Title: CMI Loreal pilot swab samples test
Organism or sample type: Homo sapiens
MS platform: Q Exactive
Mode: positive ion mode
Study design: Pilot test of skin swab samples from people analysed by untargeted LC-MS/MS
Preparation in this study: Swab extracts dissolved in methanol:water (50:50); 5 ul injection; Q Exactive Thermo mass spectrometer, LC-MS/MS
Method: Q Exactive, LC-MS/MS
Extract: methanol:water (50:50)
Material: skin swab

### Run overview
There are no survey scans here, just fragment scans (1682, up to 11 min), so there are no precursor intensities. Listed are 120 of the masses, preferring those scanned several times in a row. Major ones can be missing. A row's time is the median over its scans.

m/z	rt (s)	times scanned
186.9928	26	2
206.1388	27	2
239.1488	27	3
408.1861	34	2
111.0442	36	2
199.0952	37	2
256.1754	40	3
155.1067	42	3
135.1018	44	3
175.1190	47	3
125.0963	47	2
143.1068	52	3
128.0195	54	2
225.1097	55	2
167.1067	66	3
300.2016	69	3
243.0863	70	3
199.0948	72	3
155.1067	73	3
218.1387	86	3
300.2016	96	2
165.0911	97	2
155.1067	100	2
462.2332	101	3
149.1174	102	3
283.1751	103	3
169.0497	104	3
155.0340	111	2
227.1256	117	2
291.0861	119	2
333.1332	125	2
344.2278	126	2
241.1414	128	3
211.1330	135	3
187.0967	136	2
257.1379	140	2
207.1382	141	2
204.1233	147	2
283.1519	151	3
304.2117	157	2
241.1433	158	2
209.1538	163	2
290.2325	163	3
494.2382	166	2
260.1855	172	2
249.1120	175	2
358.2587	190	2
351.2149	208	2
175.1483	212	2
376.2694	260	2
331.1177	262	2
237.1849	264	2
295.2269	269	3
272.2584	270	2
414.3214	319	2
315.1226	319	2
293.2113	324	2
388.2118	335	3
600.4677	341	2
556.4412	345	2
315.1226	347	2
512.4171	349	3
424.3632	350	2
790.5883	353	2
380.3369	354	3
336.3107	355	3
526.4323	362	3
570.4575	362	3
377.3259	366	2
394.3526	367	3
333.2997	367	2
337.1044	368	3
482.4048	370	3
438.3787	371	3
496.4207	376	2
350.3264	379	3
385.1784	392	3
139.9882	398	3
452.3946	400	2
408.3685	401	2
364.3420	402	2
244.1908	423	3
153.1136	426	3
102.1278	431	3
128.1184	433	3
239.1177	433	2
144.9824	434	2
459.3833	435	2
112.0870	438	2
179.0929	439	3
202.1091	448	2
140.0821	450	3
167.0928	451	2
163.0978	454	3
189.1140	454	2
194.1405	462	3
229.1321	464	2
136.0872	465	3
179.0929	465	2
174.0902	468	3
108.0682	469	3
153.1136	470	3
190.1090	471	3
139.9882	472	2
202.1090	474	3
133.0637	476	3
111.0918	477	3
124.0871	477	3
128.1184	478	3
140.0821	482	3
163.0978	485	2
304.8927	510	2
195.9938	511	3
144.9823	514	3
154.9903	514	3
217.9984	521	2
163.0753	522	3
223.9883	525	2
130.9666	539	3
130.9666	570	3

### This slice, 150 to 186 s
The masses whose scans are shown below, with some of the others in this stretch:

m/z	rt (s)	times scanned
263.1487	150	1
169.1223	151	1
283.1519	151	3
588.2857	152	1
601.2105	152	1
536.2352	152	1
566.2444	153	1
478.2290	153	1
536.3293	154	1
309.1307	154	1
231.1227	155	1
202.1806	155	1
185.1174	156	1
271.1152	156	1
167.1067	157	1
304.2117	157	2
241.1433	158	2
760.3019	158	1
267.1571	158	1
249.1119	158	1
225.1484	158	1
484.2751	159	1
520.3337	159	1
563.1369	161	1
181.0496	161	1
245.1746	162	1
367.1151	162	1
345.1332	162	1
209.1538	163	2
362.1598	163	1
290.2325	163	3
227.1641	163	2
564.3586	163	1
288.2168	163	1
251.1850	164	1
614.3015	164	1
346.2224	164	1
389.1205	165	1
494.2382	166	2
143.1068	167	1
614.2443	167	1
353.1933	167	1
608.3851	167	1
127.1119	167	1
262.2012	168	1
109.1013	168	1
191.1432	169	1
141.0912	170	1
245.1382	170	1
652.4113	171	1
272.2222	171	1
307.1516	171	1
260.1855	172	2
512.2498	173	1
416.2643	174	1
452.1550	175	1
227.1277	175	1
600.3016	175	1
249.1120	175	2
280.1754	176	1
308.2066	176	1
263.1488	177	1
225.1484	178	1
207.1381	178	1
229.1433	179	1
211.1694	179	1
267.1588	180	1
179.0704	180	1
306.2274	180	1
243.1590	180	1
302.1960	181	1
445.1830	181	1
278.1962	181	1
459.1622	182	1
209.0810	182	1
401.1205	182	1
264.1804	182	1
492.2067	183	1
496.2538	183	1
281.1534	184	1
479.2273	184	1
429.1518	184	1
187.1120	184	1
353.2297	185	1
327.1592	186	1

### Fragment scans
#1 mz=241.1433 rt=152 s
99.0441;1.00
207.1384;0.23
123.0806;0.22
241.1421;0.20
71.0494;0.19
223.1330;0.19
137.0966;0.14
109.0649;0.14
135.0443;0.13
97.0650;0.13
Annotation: The ion is C13H21O4+.
Peaks:
m/z 241.1421 C13H21O4+ (precursor)
m/z 223.1330 C13H19O3+
m/z 137.0966 C9H13O+
m/z 123.0806 C8H11O+
m/z 109.0649 C7H9O+
m/z 99.0441 C5H7O2+
m/z 97.0650 C6H9O+
m/z 71.0494 C4H7O+

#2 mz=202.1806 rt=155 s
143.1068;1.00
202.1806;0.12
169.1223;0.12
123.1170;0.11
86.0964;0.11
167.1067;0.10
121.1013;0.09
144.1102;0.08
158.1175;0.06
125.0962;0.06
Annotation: Best ion formula, uncertain: C11H24NO2+.
Peaks:
m/z 202.1806 C11H24NO2+ (precursor)
m/z 158.1175 C8H16NO2+
m/z 143.1068 C8H15O2+
m/z 125.0962 C8H13O+
m/z 123.1170 C9H15+
m/z 121.1013 C9H13+
m/z 86.0964 C5H12N+

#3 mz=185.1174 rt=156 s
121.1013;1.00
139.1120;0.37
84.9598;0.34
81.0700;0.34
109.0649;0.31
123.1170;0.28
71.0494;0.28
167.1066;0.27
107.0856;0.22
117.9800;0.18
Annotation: Likely formula C10H16O3 ([M+H]+, ion C10H17O3+).
Peaks:
m/z 167.1066 C10H15O2+
m/z 139.1120 C9H15O+
m/z 123.1170 C9H15+
m/z 121.1013 C9H13+
m/z 109.0649 C7H9O+
m/z 107.0856 C8H11+
m/z 81.0700 C6H9+
m/z 71.0494 C4H7O+

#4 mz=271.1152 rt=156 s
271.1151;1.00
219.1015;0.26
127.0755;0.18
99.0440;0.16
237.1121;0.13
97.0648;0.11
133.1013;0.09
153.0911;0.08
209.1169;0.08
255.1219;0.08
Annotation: The ion is C11H20NaO6+. Another ion of the same compound would help confirm this.
Peaks:
m/z 271.1151 C11H20NaO6+ (precursor)
m/z 153.0911 C9H13O2+
m/z 133.1013 C10H13+
m/z 127.0755 C7H11O2+
m/z 99.0440 C5H7O2+
m/z 97.0648 C6H9O+

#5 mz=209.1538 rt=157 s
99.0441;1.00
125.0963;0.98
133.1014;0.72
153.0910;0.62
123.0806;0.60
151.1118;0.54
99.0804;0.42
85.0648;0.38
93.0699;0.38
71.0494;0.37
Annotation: The ion is C13H21O2+.
Peaks:
m/z 153.0910 C9H13O2+
m/z 151.1118 C10H15O+
m/z 133.1014 C10H13+
m/z 125.0963 C8H13O+
m/z 123.0806 C8H11O+
m/z 99.0804 C6H11O+
m/z 99.0441 C5H7O2+
m/z 93.0699 C7H9+
m/z 85.0648 C5H9O+
m/z 71.0494 C4H7O+

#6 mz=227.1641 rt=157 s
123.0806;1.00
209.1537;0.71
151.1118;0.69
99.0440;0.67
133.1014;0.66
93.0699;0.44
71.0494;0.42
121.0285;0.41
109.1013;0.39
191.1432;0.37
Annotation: Likely formula C13H22O3 ([M+H]+, ion C13H23O3+).
Peaks:
m/z 209.1537 C13H21O2+
m/z 191.1432 C13H19O+
m/z 151.1118 C10H15O+
m/z 133.1014 C10H13+
m/z 123.0806 C8H11O+
m/z 109.1013 C8H13+
m/z 99.0440 C5H7O2+
m/z 93.0699 C7H9+
m/z 71.0494 C4H7O+

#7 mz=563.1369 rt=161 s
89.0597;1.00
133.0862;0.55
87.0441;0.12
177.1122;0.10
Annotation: [M+Na]+ of C24H28O14; a weak lead is COc1cc(C(=O)OCC2OC(Oc3c(OC)cc(C(=O)O)cc3OC)C(O)C(O)C2O)cc(OC)c1O or something close to it.
Candidates for C24H28O14 [M+Na]+, with the chance of each:
COc1cc(C(=O)OCC2OC(Oc3c(OC)cc(C(=O)O)cc3OC)C(O)C(O)C2O)cc(OC)c1O: 0.41
COc1cc(C(=O)OCC2OC(OC(=O)c3cc(OC)c(O)c(OC)c3)C(O)C(O)C2O)cc(OC)c1O: 0.12
something else: 0.47
Peaks:
m/z 177.1122 C8H17O4+
m/z 133.0862 C6H13O3+
m/z 89.0597 C4H9O2+
m/z 87.0441 C4H7O2+

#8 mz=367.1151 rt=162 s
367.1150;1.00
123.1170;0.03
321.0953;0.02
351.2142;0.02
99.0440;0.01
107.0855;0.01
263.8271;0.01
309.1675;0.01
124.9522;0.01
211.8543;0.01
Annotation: The ion is C19H20NaO6+. Another ion of the same compound would help confirm this.

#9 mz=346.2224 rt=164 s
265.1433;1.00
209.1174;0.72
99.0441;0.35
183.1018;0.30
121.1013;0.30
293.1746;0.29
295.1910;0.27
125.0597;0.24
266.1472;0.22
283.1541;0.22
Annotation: Likely formula C17H28O6 ([M+NH4]+, ion C17H32NO6+).
Peaks:
m/z 293.1746 C17H25O4+
m/z 283.1541 C15H23O5+
m/z 265.1433 C15H21O4+
m/z 183.1018 C10H15O3+
m/z 125.0597 C7H9O2+
m/z 121.1013 C9H13+
m/z 99.0441 C5H7O2+

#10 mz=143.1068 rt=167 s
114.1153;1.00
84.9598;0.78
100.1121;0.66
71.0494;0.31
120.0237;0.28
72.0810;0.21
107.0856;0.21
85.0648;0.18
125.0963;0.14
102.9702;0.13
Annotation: Likely formula C8H14O2 ([M+H]+, ion C8H15O2+). Much of the strong signal is not assigned to this ion.

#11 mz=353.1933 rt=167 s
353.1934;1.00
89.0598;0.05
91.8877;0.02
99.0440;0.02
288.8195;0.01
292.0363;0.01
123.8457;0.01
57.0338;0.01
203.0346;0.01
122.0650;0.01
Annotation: Low-mass fragments fit 99.0440 C5H7O2+, 89.0598 C4H9O2+, 57.0338 C3H5O+.

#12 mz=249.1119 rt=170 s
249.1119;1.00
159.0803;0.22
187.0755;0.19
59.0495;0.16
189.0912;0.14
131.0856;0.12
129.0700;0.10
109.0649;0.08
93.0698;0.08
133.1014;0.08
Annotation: The ion is C14H17O4+.
Peaks:
m/z 249.1119 C14H17O4+ (precursor)
m/z 189.0912 C12H13O2+
m/z 187.0755 C12H11O2+
m/z 159.0803 C11H11O+
m/z 133.1014 C10H13+
m/z 131.0856 C10H11+
m/z 129.0700 C10H9+
m/z 109.0649 C7H9O+
m/z 93.0698 C7H9+
m/z 59.0495 C3H7O+

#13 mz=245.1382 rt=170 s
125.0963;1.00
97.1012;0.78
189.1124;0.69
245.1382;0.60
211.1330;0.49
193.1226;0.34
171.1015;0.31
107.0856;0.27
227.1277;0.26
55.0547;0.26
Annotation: The ion is C12H21O5+.
Peaks:
m/z 245.1382 C12H21O5+ (precursor)
m/z 227.1277 C12H19O4+
m/z 189.1124 C9H17O4+
m/z 171.1015 C9H15O3+
m/z 125.0963 C8H13O+
m/z 107.0856 C8H11+
m/z 97.1012 C7H13+
m/z 55.0547 C4H7+

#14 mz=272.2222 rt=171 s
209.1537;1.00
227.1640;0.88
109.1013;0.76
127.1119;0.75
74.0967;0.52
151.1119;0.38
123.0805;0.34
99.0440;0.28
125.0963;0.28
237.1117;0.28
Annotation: The ion is C15H30NO3+.
Peaks:
m/z 227.1640 C13H23O3+
m/z 209.1537 C13H21O2+
m/z 127.1119 C8H15O+
m/z 125.0963 C8H13O+
m/z 123.0805 C8H11O+
m/z 109.1013 C8H13+
m/z 99.0440 C5H7O2+

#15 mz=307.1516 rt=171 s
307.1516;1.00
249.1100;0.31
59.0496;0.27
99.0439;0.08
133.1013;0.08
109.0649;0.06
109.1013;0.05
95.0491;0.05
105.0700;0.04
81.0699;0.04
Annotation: Likely formula C15H24O5 ([M+Na]+, ion C15H24NaO5+).
Peaks:
m/z 307.1516 C15H24NaO5+ (precursor)
m/z 249.1100 C12H18NaO4+
m/z 133.1013 C10H13+
m/z 109.1013 C8H13+
m/z 109.0649 C7H9O+
m/z 105.0700 C8H9+
m/z 99.0439 C5H7O2+
m/z 95.0491 C6H7O+
m/z 81.0699 C6H9+
m/z 59.0496 C3H7O+

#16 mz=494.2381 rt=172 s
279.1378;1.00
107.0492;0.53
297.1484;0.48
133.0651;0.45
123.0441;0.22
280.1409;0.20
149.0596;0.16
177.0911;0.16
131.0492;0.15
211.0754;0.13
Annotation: Likely formula C25H32O9 ([M+NH4]+, ion C25H36NO9+).
Peaks:
m/z 297.1484 C19H21O3+
m/z 211.0754 C14H11O2+
m/z 177.0911 C11H13O2+
m/z 149.0596 C9H9O2+
m/z 133.0651 C9H9O+
m/z 131.0492 C9H7O+
m/z 123.0441 C7H7O2+
m/z 107.0492 C7H7O+

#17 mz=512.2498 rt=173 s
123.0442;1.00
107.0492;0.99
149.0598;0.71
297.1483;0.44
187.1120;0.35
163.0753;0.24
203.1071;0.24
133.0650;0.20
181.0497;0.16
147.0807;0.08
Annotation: Likely formula C25H34O10 ([M+NH4]+, ion C25H38NO10+).
Candidates for C25H34O10 [M+NH4]+, with the chance of each:
OCC1OC(OC(CCc2ccc(O)cc2)CC(O)CCc2ccc(O)c(O)c2)C(O)C(O)C1O: 0.07
OCC1OC(OC(CCc2ccc(O)c(O)c2)CC(O)CCc2ccc(O)cc2)C(O)C(O)C1O: 0.05
OCC1OC(OC(CCCc2ccc(O)cc2)C(O)CCc2ccc(O)c(O)c2)C(O)C(O)C1O: 0.05
something else: 0.83
Peaks:
m/z 203.1071 C13H15O2+
m/z 187.1120 C13H15O+
m/z 181.0497 C9H9O4+
m/z 163.0753 C10H11O2+
m/z 149.0598 C9H9O2+
m/z 147.0807 C10H11O+
m/z 133.0650 C9H9O+
m/z 123.0442 C7H7O2+
m/z 107.0492 C7H7O+

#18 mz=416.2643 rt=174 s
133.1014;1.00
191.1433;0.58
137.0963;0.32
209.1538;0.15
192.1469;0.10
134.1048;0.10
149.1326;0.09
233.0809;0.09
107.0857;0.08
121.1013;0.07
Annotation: Best ion formula, uncertain: C21H38NO7+.
Peaks:
m/z 209.1538 C13H21O2+
m/z 191.1433 C13H19O+
m/z 149.1326 C11H17+
m/z 137.0963 C9H13O+
m/z 133.1014 C10H13+
m/z 121.1013 C9H13+
m/z 107.0857 C8H11+

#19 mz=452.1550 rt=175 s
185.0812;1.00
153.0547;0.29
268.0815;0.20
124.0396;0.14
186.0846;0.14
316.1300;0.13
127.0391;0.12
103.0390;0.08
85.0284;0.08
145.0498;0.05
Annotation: The ion is C21H26NO10+.
Peaks:
m/z 316.1300 C18H20O5+•
m/z 268.0815 C12H14NO6+
m/z 185.0812 C9H13O4+
m/z 153.0547 C8H9O3+
m/z 145.0498 C6H9O4+
m/z 127.0391 C6H7O3+
m/z 124.0396 C6H6NO2+
m/z 103.0390 C4H7O3+
m/z 85.0284 C4H5O2+

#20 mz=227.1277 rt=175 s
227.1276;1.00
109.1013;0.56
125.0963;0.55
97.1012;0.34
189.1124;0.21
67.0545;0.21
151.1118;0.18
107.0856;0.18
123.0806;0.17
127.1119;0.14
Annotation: Likely formula C12H18O4 ([M+H]+, ion C12H19O4+).
Peaks:
m/z 227.1276 C12H19O4+ (precursor)
m/z 189.1124 C9H17O4+
m/z 151.1118 C10H15O+
m/z 127.1119 C8H15O+
m/z 125.0963 C8H13O+
m/z 123.0806 C8H11O+
m/z 109.1013 C8H13+
m/z 107.0856 C8H11+
m/z 97.1012 C7H13+
m/z 67.0545 C5H7+

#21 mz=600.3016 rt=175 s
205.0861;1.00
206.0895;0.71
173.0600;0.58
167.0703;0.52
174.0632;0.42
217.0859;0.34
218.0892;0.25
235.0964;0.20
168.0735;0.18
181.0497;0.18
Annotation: Best ion formula, uncertain: C29H46NO12+. A better scan would help confirm this.
Peaks:
m/z 235.0964 C13H15O4+
m/z 217.0859 C13H13O3+
m/z 205.0861 C12H13O3+
m/z 181.0497 C9H9O4+
m/z 173.0600 C11H9O2+
m/z 167.0703 C9H11O3+

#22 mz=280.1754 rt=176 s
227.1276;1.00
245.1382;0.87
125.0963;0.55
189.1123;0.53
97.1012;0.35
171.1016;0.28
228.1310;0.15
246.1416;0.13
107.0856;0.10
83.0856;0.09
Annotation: Likely formula C12H22O6 ([M+NH4]+, ion C12H26NO6+).
Peaks:
m/z 245.1382 C12H21O5+
m/z 227.1276 C12H19O4+
m/z 189.1123 C9H17O4+
m/z 171.1016 C9H15O3+
m/z 125.0963 C8H13O+
m/z 107.0856 C8H11+
m/z 97.1012 C7H13+
m/z 83.0856 C6H11+

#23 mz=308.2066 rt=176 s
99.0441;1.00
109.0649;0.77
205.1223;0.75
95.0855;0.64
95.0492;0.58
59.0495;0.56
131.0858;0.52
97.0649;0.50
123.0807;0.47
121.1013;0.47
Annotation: Best ion formula, uncertain: C14H30NO6+.
Peaks:
m/z 205.1223 C13H17O2+
m/z 131.0858 C10H11+
m/z 123.0807 C8H11O+
m/z 121.1013 C9H13+
m/z 109.0649 C7H9O+
m/z 99.0441 C5H7O2+
m/z 97.0649 C6H9O+
m/z 95.0855 C7H11+
m/z 95.0492 C6H7O+
m/z 59.0495 C3H7O+

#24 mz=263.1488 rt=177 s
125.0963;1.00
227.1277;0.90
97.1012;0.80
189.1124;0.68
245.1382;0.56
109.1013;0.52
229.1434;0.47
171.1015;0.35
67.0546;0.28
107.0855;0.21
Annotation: Elutes with scan 22, and the two masses fit one molecule, C12H22O6, as [M+NH4]+ there and [M+H]+ here. Tentative: MG 9:1;O2 (C12H22O6, [M+H]+).
Peaks:
m/z 245.1382 C12H21O5+
m/z 227.1277 C12H19O4+
m/z 189.1124 C9H17O4+
m/z 171.1015 C9H15O3+
m/z 125.0963 C8H13O+
m/z 109.1013 C8H13+
m/z 107.0855 C8H11+
m/z 97.1012 C7H13+
m/z 67.0546 C5H7+

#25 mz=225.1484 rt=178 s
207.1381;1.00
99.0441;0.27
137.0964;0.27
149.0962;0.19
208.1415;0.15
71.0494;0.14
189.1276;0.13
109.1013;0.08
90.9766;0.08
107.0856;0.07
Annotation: The ion is C13H21O3+.
Peaks:
m/z 207.1381 C13H19O2+
m/z 189.1276 C13H17O+
m/z 149.0962 C10H13O+
m/z 137.0964 C9H13O+
m/z 109.1013 C8H13+
m/z 107.0856 C8H11+
m/z 99.0441 C5H7O2+
m/z 71.0494 C4H7O+

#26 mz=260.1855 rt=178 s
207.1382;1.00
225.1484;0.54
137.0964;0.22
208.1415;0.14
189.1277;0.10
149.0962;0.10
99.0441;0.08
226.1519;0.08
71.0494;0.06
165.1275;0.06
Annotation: Likely formula C13H22O4 ([M+NH4]+, ion C13H26NO4+).
Peaks:
m/z 225.1484 C13H21O3+
m/z 207.1382 C13H19O2+
m/z 189.1277 C13H17O+
m/z 165.1275 C11H17O+
m/z 149.0962 C10H13O+
m/z 137.0964 C9H13O+
m/z 99.0441 C5H7O2+
m/z 71.0494 C4H7O+

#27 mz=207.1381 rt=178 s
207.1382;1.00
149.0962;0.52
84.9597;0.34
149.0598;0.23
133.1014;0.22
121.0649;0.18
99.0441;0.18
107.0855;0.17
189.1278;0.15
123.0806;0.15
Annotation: The ion is C13H19O2+.
Peaks:
m/z 207.1382 C13H19O2+ (precursor)
m/z 189.1278 C13H17O+
m/z 149.0962 C10H13O+
m/z 149.0598 C9H9O2+
m/z 133.1014 C10H13+
m/z 123.0806 C8H11O+
m/z 121.0649 C8H9O+
m/z 107.0855 C8H11+
m/z 99.0441 C5H7O2+

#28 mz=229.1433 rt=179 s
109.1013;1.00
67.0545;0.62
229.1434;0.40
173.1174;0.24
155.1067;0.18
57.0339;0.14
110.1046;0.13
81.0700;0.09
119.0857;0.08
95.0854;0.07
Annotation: The ion is C12H21O4+. May be an in-source fragment.
Peaks:
m/z 229.1434 C12H21O4+ (precursor)
m/z 173.1174 C9H17O3+
m/z 155.1067 C9H15O2+
m/z 119.0857 C9H11+
m/z 109.1013 C8H13+
m/z 95.0854 C7H11+
m/z 81.0700 C6H9+
m/z 67.0545 C5H7+
m/z 57.0339 C3H5O+

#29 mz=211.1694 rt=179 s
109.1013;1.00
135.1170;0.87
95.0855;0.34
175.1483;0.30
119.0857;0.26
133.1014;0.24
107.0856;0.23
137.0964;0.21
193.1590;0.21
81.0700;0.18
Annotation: The ion is C13H23O2+.
Peaks:
m/z 193.1590 C13H21O+
m/z 175.1483 C13H19+
m/z 137.0964 C9H13O+
m/z 135.1170 C10H15+
m/z 133.1014 C10H13+
m/z 109.1013 C8H13+
m/z 107.0856 C8H11+
m/z 95.0855 C7H11+
m/z 81.0700 C6H9+

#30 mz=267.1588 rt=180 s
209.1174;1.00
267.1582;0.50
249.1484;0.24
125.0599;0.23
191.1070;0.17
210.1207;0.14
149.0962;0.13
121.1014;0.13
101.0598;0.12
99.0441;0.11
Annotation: The ion is C15H23O4+.
Peaks:
m/z 267.1582 C15H23O4+ (precursor)
m/z 249.1484 C15H21O3+
m/z 209.1174 C12H17O3+
m/z 191.1070 C12H15O2+
m/z 149.0962 C10H13O+
m/z 125.0599 C7H9O2+
m/z 121.1014 C9H13+
m/z 101.0598 C5H9O2+
m/z 99.0441 C5H7O2+

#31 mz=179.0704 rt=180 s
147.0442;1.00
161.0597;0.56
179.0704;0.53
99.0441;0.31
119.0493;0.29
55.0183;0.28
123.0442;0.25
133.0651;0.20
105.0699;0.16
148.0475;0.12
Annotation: C10H10O3, seen as [M+H]+. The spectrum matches Coniferyl aldehyde, COc1cc(C=CC=O)ccc1O (MSI level 2).
Peaks:
m/z 179.0704 C10H11O3+ (precursor)
m/z 161.0597 C10H9O2+
m/z 147.0442 C9H7O2+ coumaroyl acylium
m/z 133.0651 C9H9O+
m/z 123.0442 C7H7O2+
m/z 119.0493 C8H7O+
m/z 105.0699 C8H9+
m/z 55.0183 C3H3O+

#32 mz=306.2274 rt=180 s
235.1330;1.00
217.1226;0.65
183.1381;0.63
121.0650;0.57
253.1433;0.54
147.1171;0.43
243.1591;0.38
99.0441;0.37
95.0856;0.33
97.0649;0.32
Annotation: Best ion formula, uncertain: C15H32NO5+. Another ion of the same compound would help confirm this.
Peaks:
m/z 243.1591 C13H23O4+
m/z 147.1171 C11H15+
m/z 121.0650 C8H9O+
m/z 99.0441 C5H7O2+
m/z 97.0649 C6H9O+
m/z 95.0856 C7H11+

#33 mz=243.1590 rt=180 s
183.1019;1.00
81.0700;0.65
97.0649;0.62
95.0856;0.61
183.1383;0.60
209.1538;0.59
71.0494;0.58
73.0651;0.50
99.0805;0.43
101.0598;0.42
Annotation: Likely formula C13H22O4 ([M+H]+, ion C13H23O4+).
Peaks:
m/z 183.1383 C11H19O2+
m/z 183.1019 C10H15O3+
m/z 101.0598 C5H9O2+
m/z 99.0805 C6H11O+
m/z 97.0649 C6H9O+
m/z 95.0856 C7H11+
m/z 81.0700 C6H9+
m/z 73.0651 C4H9O+
m/z 71.0494 C4H7O+

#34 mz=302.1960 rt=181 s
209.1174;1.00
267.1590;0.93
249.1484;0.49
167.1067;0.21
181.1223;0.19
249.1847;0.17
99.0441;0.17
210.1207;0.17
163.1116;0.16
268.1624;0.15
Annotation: Likely formula C15H24O5 ([M+NH4]+, ion C15H28NO5+).
Peaks:
m/z 267.1590 C15H23O4+
m/z 249.1484 C15H21O3+
m/z 209.1174 C12H17O3+
m/z 181.1223 C11H17O2+
m/z 167.1067 C10H15O2+
m/z 163.1116 C11H15O+
m/z 99.0441 C5H7O2+

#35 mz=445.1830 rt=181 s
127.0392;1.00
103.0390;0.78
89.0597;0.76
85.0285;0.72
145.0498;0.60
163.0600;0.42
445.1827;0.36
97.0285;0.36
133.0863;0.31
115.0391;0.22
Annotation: Likely formula C22H30O8 ([M+Na]+, ion C22H30NaO8+). Class: Dibenzylbutane lignans. Another ion of the same compound would help confirm this.
Peaks:
m/z 445.1827 C22H30NaO8+ (precursor)
m/z 163.0600 C6H11O5+
m/z 145.0498 C6H9O4+
m/z 133.0863 C6H13O3+
m/z 127.0392 C6H7O3+
m/z 115.0391 C5H7O3+
m/z 103.0390 C4H7O3+
m/z 97.0285 C5H5O2+
m/z 89.0597 C4H9O2+
m/z 85.0285 C4H5O2+

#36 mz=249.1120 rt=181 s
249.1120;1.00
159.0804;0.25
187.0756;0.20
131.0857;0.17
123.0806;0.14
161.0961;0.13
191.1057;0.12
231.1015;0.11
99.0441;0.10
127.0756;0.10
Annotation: The ion is C14H17O4+.
Peaks:
m/z 249.1120 C14H17O4+ (precursor)
m/z 231.1015 C14H15O3+
m/z 187.0756 C12H11O2+
m/z 161.0961 C11H13O+
m/z 159.0804 C11H11O+
m/z 131.0857 C10H11+
m/z 127.0756 C7H11O2+
m/z 123.0806 C8H11O+
m/z 99.0441 C5H7O2+

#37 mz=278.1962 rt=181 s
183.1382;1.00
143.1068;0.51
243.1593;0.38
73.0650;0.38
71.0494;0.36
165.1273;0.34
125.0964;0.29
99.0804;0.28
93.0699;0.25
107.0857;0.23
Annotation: Likely formula C13H24O5 ([M+NH4]+, ion C13H28NO5+).
Peaks:
m/z 243.1593 C13H23O4+
m/z 183.1382 C11H19O2+
m/z 165.1273 C11H17O+
m/z 143.1068 C8H15O2+
m/z 125.0964 C8H13O+
m/z 107.0857 C8H11+
m/z 99.0804 C6H11O+
m/z 93.0699 C7H9+
m/z 73.0650 C4H9O+
m/z 71.0494 C4H7O+

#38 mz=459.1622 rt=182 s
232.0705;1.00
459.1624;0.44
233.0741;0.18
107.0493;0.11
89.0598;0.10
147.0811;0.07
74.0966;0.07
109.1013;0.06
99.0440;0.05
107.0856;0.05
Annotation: Likely formula C22H28O9 ([M+Na]+, ion C22H28NaO9+).
Candidates for C22H28O9 [M+Na]+, with the chance of each:
COc1cc(C(O)C(CO)Oc2c(OC)cc(C=CCO)cc2OC)cc(OC)c1O: 0.49
something else: 0.51
Peaks:
m/z 459.1624 C22H28NaO9+ (precursor)
m/z 232.0705 C11H13NaO4+•
m/z 147.0811 C10H11O+
m/z 109.1013 C8H13+
m/z 107.0856 C8H11+
m/z 107.0493 C7H7O+
m/z 99.0440 C5H7O2+
m/z 89.0598 C4H9O2+

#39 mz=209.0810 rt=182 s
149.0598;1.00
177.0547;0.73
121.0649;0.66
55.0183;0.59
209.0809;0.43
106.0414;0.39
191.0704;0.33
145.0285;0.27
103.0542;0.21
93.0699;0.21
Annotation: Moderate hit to Sinapaldehyde, c1(OC)cc(C=CC=O)cc(OC)c1O; C11H12O4 as [M+H]+. The formula is firmer than the structure.
Peaks:
m/z 209.0809 C11H13O4+ (precursor)
m/z 191.0704 C11H11O3+
m/z 177.0547 C10H9O3+
m/z 149.0598 C9H9O2+
m/z 145.0285 C9H5O2+
m/z 121.0649 C8H9O+
m/z 103.0542 C8H7+
m/z 93.0699 C7H9+
m/z 55.0183 C3H3O+

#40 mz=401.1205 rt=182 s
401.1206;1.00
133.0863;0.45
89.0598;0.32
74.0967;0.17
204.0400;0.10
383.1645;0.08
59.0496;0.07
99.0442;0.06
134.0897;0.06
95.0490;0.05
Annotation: Low-mass fragments fit 133.0863 C6H13O3+, 99.0442 C5H7O2+, 95.0490 C6H7O+, 89.0598 C4H9O2+, 74.0967 C4H12N+, 59.0496 C3H7O+.

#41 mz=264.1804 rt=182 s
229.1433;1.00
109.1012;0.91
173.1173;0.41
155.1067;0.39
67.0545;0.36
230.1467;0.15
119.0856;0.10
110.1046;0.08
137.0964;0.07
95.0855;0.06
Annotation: Tentatively the lipid MG 9:1;O (C12H22O5, [M+NH4]+).
Peaks:
m/z 229.1433 C12H21O4+
m/z 173.1173 C9H17O3+
m/z 155.1067 C9H15O2+
m/z 137.0964 C9H13O+
m/z 119.0856 C9H11+
m/z 109.1012 C8H13+
m/z 95.0855 C7H11+
m/z 67.0545 C5H7+

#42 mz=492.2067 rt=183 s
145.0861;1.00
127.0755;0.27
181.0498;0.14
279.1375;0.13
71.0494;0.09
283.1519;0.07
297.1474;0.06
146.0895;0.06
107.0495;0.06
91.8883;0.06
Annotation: Likely formula C21H30O12 ([M+NH4]+, ion C21H34NO12+).
Peaks:
m/z 279.1375 C19H19O2+
m/z 181.0498 C9H9O4+
m/z 145.0861 C7H13O3+
m/z 127.0755 C7H11O2+
m/z 107.0495 C7H7O+
m/z 71.0494 C4H7O+

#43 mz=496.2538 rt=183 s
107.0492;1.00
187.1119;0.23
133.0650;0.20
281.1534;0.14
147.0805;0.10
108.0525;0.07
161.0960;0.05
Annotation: [M+NH4]+ of C25H34O9; a weak lead is OCC1OC(OC(CCc2ccc(O)cc2)CC(O)CCc2ccc(O)cc2)C(O)C(O)C1O or something close to it.
Peaks:
m/z 187.1119 C13H15O+
m/z 161.0960 C11H13O+
m/z 147.0805 C10H11O+
m/z 133.0650 C9H9O+
m/z 107.0492 C7H7O+

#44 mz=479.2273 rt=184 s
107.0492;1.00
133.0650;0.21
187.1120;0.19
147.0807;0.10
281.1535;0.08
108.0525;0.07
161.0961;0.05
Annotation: Appears at about the same time as scan 43, and the two masses fit one molecule, C25H34O9, as [M+NH4]+ there and [M+H]+ here. [M+H]+ of C25H34O9; a weak lead is OCC1OC(OC(CCc2ccc(O)cc2)CC(O)CCc2ccc(O)cc2)C(O)C(O)C1O or something close to it.
Peaks:
m/z 281.1535 C19H21O2+
m/z 187.1120 C13H15O+
m/z 161.0961 C11H13O+
m/z 147.0807 C10H11O+
m/z 133.0650 C9H9O+
m/z 107.0492 C7H7O+

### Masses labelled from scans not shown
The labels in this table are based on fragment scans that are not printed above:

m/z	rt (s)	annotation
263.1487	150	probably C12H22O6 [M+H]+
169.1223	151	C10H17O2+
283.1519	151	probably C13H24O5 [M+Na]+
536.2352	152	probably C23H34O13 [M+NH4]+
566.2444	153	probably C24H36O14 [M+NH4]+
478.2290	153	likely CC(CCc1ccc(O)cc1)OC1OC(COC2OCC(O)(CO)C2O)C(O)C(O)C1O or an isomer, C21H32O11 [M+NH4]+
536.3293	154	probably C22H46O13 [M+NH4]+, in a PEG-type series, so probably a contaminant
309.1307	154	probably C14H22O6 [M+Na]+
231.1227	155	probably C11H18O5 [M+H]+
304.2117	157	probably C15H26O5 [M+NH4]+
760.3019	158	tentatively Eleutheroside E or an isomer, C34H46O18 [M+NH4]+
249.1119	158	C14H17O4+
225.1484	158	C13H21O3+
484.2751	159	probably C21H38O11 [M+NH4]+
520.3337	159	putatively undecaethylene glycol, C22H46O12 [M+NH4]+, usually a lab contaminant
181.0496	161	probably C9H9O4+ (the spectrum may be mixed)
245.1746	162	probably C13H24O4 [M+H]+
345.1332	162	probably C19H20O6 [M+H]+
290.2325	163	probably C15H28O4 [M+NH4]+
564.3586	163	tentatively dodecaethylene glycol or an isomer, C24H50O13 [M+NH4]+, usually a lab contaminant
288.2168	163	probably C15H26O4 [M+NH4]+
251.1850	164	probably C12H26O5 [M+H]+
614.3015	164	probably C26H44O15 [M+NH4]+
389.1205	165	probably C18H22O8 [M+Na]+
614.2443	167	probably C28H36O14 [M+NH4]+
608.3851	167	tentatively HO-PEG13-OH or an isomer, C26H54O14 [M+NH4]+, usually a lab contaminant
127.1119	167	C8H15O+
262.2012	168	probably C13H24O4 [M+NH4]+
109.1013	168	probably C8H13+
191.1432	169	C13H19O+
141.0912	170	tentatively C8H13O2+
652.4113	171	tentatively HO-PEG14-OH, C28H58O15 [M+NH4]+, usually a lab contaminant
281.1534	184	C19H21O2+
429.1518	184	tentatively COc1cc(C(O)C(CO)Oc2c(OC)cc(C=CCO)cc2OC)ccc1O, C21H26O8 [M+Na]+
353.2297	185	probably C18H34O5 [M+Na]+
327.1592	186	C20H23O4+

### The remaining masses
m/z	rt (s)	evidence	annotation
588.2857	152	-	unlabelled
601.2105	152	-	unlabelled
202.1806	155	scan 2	tentatively C11H24NO2+
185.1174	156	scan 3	probably C10H16O3 [M+H]+
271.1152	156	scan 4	probably C11H20NaO6+
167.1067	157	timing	probably [M+H-H2O]+ of the molecule that gives 185.1174 (C10H16O3)
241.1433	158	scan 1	C13H21O4+
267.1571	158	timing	probably [M+Na]+ of the molecule that gives 245.1746 (C13H24O4)
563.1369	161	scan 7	tentatively COc1cc(C(=O)OCC2OC(Oc3c(OC)cc(C(=O)O)cc3OC)C(O)C(O)C2O)cc(OC)c1O or an isomer, C24H28O14 [M+Na]+
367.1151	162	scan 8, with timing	probably [M+Na]+ of the molecule that gives 345.1332 (C19H20O6)
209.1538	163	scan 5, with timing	probably [M+H-2H2O]+ of the molecule that gives 245.1746 (C13H24O4)
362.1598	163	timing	probably [M+NH4]+ of the molecule that gives 345.1332 (C19H20O6)
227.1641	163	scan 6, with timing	probably [M+H-H2O]+ of the molecule that gives 245.1746 (C13H24O4)
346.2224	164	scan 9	probably C17H28O6 [M+NH4]+
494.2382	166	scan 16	probably C25H32O9 [M+NH4]+
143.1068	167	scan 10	probably C8H14O2 [M+H]+ (the spectrum may be mixed)
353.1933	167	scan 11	unlabelled
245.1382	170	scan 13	C12H21O5+
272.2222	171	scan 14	C15H30NO3+
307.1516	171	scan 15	probably C15H24O5 [M+Na]+
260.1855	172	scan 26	probably C13H22O4 [M+NH4]+
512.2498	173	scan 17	probably C25H34O10 [M+NH4]+
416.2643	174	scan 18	tentatively C21H38NO7+
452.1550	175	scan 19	C21H26NO10+
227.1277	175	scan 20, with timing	probably [M+H-2H2O]+ of the molecule that gives 263.1488 (tentatively MG 9:1;O2 or an isomer)
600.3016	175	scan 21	tentatively C29H46NO12+
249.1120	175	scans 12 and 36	C14H17O4+
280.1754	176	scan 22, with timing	probably [M+NH4]+ of the molecule that gives 263.1488 (tentatively MG 9:1;O2 or an isomer)
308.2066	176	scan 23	tentatively C14H30NO6+
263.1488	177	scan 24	tentatively MG 9:1;O2 or an isomer, C12H22O6 [M+H]+
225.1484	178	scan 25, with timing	probably [M+H-H2O]+ of the molecule that gives 243.1590 (C13H22O4)
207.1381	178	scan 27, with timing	probably [M+H-2H2O]+ of the molecule that gives 243.1590 (C13H22O4)
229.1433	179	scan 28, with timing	probably [M+H-H2O]+ of the molecule that gives 264.1804 (tentatively MG 9:1;O)
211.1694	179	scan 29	C13H23O2+
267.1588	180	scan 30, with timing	probably [M+H-H2O]+ of the molecule that gives 302.1960 (C15H24O5)
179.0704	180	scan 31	putatively Coniferyl aldehyde, C10H10O3 [M+H]+
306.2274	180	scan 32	tentatively C15H32NO5+
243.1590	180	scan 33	probably C13H22O4 [M+H]+
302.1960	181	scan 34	probably C15H24O5 [M+NH4]+
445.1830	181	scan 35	probably C22H30O8 [M+Na]+
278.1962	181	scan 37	probably C13H24O5 [M+NH4]+
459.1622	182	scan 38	probably C22H28O9 [M+Na]+
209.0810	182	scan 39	tentatively Sinapaldehyde or an isomer, C11H12O4 [M+H]+
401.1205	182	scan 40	unlabelled
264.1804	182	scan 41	tentatively MG 9:1;O, C12H22O5 [M+NH4]+
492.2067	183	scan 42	probably C21H30O12 [M+NH4]+
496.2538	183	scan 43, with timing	probably [M+NH4]+ of the molecule that gives 479.2273 (C25H34O9)
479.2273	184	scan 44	tentatively OCC1OC(OC(CCc2ccc(O)cc2)CC(O)CCc2ccc(O)cc2)C(O)C(O)C1O or an isomer, C25H34O9 [M+H]+
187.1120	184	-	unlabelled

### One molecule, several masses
- At 156 s, 2 masses probably come from one molecule, C10H16O3: 185.1174 [M+H]+ and 167.1067 [M+H-H2O]+.
- At 162 s, 4 masses probably come from one molecule, C13H24O4: 245.1746 [M+H]+, 267.1571 [M+Na]+, 227.1641 [M+H-H2O]+ and 209.1538 [M+H-2H2O]+.
- At 162 s, 3 masses probably come from one molecule, C19H20O6: 345.1332 [M+H]+, 367.1151 [M+Na]+ and 362.1598 [M+NH4]+.
- At 177 s, 3 masses probably come from one molecule, tentatively MG 9:1;O2 or an isomer (C12H22O6): 263.1488 [M+H]+, 280.1754 [M+NH4]+ and 227.1277 [M+H-2H2O]+.
- At 180 s, 3 masses probably come from one molecule, C13H22O4: 243.1590 [M+H]+, 225.1484 [M+H-H2O]+ and 207.1381 [M+H-2H2O]+.
- At 181 s, 2 masses probably come from one molecule, C15H24O5: 302.1960 [M+NH4]+ and 267.1588 [M+H-H2O]+.
- At 182 s, 2 masses probably come from one molecule, tentatively MG 9:1;O (C12H22O5): 264.1804 [M+NH4]+ and 229.1433 [M+H-H2O]+.
- At 184 s, 2 masses probably come from one molecule, tentatively OCC1OC(OC(CCc2ccc(O)cc2)CC(O)CCc2ccc(O)cc2)C(O)C(O)C1O or an isomer (C25H34O9): 479.2273 [M+H]+ and 496.2538 [M+NH4]+.